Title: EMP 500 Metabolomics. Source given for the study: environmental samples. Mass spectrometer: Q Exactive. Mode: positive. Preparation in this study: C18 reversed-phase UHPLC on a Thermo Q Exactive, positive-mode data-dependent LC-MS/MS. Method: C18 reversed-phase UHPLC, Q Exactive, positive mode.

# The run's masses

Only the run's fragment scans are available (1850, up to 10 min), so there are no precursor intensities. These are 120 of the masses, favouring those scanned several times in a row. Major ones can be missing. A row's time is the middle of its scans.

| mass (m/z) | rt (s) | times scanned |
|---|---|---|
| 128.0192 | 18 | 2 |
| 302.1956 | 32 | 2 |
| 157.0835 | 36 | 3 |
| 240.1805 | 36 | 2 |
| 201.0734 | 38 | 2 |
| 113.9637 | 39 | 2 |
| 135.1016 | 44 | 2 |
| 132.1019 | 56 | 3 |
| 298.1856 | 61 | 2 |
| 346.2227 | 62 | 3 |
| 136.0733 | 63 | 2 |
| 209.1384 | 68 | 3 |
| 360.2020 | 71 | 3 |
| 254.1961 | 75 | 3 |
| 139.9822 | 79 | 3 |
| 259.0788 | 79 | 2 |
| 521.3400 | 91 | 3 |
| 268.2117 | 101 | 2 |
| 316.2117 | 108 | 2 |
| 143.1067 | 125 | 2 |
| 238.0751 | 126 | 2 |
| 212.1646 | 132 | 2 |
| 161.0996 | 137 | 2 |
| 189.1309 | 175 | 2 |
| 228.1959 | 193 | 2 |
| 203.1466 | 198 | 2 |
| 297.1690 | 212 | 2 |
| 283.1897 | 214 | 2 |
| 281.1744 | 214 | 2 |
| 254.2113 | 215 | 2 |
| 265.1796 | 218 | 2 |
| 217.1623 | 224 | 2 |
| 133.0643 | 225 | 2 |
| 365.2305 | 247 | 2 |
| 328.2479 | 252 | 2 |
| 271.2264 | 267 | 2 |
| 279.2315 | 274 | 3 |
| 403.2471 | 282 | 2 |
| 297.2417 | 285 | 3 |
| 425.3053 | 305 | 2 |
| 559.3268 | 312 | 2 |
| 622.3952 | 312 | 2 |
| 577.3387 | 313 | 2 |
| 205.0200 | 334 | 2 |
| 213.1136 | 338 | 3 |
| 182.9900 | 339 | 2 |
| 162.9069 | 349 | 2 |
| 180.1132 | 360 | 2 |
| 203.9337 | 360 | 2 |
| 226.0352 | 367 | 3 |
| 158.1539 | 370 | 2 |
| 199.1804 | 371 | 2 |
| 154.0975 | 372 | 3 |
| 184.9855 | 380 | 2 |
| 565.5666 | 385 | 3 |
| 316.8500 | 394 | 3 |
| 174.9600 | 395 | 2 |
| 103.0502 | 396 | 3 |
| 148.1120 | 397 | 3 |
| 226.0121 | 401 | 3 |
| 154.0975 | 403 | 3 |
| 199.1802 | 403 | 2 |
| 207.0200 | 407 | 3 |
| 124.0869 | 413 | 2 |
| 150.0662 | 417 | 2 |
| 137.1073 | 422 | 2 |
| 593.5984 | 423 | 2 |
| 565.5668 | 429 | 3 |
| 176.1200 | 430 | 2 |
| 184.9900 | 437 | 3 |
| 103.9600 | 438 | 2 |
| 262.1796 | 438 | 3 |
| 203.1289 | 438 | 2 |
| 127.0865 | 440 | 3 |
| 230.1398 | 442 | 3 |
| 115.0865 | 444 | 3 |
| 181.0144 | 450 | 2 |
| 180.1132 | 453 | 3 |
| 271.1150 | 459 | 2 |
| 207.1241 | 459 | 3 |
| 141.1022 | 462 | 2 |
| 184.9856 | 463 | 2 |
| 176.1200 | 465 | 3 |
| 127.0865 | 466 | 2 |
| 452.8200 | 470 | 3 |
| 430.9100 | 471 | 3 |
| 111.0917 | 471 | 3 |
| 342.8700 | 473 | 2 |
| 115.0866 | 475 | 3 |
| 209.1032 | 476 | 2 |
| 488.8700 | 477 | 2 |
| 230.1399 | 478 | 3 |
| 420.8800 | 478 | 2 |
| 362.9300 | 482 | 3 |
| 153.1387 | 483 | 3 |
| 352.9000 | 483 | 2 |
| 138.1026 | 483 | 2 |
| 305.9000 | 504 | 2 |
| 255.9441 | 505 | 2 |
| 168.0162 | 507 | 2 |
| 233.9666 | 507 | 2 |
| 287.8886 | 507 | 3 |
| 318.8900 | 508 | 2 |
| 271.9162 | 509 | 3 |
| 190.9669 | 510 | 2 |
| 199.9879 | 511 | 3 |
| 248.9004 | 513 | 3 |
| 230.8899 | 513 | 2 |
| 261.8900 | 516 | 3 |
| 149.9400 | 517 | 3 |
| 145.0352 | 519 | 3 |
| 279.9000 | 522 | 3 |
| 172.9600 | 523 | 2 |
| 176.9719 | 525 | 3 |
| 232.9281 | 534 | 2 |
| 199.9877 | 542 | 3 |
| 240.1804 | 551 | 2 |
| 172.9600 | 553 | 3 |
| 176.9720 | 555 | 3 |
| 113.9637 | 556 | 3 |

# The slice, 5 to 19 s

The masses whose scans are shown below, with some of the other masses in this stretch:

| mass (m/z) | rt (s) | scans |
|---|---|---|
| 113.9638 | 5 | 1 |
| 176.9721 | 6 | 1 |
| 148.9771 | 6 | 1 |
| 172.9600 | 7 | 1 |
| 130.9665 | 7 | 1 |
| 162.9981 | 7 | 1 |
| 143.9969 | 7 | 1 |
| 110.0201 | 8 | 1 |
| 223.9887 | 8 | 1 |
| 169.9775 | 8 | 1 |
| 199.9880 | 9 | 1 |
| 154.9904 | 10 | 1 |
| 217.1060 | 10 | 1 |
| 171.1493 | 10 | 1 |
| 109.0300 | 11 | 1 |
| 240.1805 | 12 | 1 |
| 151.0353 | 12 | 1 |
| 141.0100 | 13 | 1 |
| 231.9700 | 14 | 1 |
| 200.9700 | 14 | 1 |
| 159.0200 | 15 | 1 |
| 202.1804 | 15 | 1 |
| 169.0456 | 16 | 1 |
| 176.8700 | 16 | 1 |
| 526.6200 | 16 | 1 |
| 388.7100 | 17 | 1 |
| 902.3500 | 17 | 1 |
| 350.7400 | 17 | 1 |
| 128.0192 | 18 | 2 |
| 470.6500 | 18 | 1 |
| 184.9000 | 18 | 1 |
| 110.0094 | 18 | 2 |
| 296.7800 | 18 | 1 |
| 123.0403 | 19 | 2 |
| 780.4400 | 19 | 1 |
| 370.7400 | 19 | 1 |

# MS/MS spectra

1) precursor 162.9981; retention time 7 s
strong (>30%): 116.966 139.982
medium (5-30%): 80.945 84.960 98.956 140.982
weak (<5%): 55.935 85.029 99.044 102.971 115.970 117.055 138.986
Reads as inorganic or metal-containing ion. Estimated probability 0.80.

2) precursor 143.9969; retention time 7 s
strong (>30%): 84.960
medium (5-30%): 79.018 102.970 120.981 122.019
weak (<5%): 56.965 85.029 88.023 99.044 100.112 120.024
Reads as inorganic or metal-containing ion. Estimated probability 0.80.

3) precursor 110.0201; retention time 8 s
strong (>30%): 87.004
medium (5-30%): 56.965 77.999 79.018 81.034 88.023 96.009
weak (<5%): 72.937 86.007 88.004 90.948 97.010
Reads as inorganic or metal-containing ion. A better scan would help confirm this. Estimated probability 0.90.

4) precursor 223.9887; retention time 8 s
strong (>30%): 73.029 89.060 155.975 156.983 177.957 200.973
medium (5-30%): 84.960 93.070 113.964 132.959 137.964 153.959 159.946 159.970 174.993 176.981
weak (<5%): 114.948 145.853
Reads as inorganic or metal-containing ion. Estimated probability 0.80.

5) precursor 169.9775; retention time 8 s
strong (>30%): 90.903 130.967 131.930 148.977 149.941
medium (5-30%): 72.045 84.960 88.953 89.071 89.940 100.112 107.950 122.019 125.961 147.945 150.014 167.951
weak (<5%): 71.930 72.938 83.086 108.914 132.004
Reads as inorganic or metal-containing ion. Estimated probability 0.80.

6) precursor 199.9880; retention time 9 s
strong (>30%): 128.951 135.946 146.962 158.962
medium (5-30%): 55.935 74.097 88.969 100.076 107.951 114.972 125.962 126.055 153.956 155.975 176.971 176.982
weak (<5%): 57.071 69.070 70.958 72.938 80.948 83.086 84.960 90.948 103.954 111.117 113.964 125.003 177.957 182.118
Reads as inorganic or metal-containing ion. Estimated probability 0.80.

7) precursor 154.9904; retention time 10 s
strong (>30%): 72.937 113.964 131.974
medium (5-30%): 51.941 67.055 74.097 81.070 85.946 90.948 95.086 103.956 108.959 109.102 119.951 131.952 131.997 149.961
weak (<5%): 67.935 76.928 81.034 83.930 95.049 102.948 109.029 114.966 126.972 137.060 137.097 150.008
Reads as inorganic or metal-containing ion. Estimated probability 0.80.

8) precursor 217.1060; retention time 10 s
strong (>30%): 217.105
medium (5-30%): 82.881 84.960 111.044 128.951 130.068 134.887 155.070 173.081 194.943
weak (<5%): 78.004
Tentative composition C9H14N4NaO+.

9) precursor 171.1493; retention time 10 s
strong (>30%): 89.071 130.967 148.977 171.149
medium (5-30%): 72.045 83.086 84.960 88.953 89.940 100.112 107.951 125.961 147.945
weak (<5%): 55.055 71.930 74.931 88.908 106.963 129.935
Tentative composition C9H19N2O+. Some main peaks are unassigned, so the spectrum may be mixed.

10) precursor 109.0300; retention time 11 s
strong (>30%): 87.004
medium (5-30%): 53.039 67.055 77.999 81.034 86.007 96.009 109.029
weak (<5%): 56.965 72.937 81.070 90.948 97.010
Fragments with one fitting formula: 81.034 C5H5O+, 53.039 C4H5+.

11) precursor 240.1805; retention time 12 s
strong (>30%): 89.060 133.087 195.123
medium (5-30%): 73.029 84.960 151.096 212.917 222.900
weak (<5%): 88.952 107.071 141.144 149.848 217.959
[M+NH4]+ of C10H22O5; best candidate, uncertain: 3,6,9,12-Tetraoxatetradecan-1-ol, CCOCCOCCOCCOCCO. Estimated probability 0.52. Likely class: Organooxygen compounds.
Structure candidates for C10H22O5 [M+NH4]+, most likely first: 3,6,9,12-Tetraoxatetradecan-1-ol, CCOCCOCCOCCOCCO 0.52; none of these 0.48
Fragment ions: 73.029 C3H5O2+; 89.060 C4H9O2+; 107.071 C4H11O3+ loss of C6H15NO2; 151.096 C6H15O4+ loss of C4H11NO; 195.123 C8H19O5+ loss of C2H7N

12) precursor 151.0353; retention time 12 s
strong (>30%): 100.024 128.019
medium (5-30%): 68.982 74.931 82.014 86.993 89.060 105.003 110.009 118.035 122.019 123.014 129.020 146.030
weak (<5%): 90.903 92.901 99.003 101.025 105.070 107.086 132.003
Reads as magnesium adduct ion (MgC5H7N2O2+). Estimated probability 0.79.

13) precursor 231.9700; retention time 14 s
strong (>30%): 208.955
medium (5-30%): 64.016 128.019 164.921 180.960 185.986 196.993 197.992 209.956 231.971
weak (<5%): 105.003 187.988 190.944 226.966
Reads as inorganic or metal-containing ion. Estimated probability 0.80.

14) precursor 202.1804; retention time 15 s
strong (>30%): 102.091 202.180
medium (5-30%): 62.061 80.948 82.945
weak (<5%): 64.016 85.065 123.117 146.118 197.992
Likely 4-Hydroxy-1-(2-hydroxyethyl)-2,2,6,6-tetramethylpiperidine, CC1(C)CC(O)CC(C)(C)N1CCO (C11H23NO2, [M+H]+). Estimated probability 0.75. Likely class: Piperidines.
Structure candidates for C11H23NO2 [M+H]+, most likely first: 4-Hydroxy-1-(2-hydroxyethyl)-2,2,6,6-tetramethylpiperidine, CC1(C)CC(O)CC(C)(C)N1CCO 0.75; 1-(2-hydroxyethyl)-2,2,5,6-tetramethylpiperidin-4-ol, CC1C(O)CC(C)(C)N(CCO)C1C 0.04; 1-(2-hydroxyethyl)-2,2,5,5-tetramethylpiperidin-4-ol, CC1(C)CN(CCO)C(C)(C)CC1O 0.04; none of these 0.17
Fragment ions: 62.061 C2H8NO+ loss of C9H16O; 85.065 C5H9O+ loss of C6H15NO; 102.091 C5H12NO+ loss of C6H12O; 123.117 C9H15+; 202.180 C11H24NO2+ (precursor)

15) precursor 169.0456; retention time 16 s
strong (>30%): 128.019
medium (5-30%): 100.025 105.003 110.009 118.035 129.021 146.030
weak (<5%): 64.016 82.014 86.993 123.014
Reads as magnesium adduct ion (MgC5H9N2O3+). Estimated probability 0.93.

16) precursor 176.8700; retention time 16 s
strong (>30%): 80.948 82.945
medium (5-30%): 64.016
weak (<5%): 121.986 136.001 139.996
Reads as inorganic or metal-containing ion. A better scan would help confirm this. Estimated probability 0.78.

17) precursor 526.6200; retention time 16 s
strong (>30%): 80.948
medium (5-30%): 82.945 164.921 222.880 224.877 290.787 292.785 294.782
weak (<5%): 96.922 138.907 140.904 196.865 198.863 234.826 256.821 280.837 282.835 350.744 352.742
Reads as inorganic or metal-containing ion. Estimated probability 0.80.

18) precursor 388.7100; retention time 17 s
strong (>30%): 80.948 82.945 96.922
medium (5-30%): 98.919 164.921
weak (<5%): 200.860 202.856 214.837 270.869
Reads as inorganic or metal-containing ion. Estimated probability 0.80.

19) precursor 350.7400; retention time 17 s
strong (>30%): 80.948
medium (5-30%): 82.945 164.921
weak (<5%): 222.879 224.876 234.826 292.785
Reads as inorganic or metal-containing ion. Estimated probability 0.80.

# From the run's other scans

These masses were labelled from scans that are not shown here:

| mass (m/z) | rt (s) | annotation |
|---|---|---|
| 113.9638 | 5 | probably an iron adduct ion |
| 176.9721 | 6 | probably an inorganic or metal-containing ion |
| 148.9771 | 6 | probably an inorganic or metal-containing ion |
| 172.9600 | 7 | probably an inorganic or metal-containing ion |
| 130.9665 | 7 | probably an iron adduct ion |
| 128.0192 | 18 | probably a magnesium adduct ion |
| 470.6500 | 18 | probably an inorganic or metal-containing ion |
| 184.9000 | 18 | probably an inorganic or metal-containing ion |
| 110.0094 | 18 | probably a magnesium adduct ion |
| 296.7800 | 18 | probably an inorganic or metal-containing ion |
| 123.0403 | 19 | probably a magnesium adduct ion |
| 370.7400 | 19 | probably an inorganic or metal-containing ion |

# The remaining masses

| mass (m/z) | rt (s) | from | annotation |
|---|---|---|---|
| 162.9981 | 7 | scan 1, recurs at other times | probably an inorganic or metal-containing ion (perhaps background, or a peak's tail) |
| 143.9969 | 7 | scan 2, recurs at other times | probably an inorganic or metal-containing ion (perhaps background, or a peak's tail) |
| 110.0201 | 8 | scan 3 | probably an inorganic or metal-containing ion |
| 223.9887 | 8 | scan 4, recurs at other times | probably an inorganic or metal-containing ion (perhaps background, or a peak's tail) |
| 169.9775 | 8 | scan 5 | probably an inorganic or metal-containing ion |
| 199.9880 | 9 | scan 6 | probably an inorganic or metal-containing ion |
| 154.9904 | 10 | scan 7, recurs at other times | probably an inorganic or metal-containing ion (perhaps background, or a peak's tail) |
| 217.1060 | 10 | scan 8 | tentatively C9H14N4NaO+ |
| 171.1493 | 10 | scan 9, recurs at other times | tentatively C9H19N2O+ (the spectrum may be mixed) (perhaps background, or a peak's tail) |
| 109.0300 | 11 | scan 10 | unlabelled |
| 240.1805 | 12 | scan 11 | tentatively 3,6,9,12-Tetraoxatetradecan-1-ol, C10H22O5 [M+NH4]+, usually a lab contaminant |
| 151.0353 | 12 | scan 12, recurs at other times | probably a magnesium adduct ion (perhaps background, or a peak's tail) |
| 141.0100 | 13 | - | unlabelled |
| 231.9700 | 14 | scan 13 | probably an inorganic or metal-containing ion |
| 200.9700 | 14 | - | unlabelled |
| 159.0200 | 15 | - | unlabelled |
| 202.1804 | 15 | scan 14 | likely 4-Hydroxy-1-(2-hydroxyethyl)-2,2,6,6-tetramethylpiperidine, C11H23NO2 [M+H]+, usually a lab contaminant |
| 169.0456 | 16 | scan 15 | probably a magnesium adduct ion |
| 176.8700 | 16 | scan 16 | probably an inorganic or metal-containing ion |
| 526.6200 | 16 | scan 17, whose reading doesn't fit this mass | unlabelled |
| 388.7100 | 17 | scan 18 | probably an inorganic or metal-containing ion |
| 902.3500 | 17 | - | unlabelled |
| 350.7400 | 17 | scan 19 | probably an inorganic or metal-containing ion |
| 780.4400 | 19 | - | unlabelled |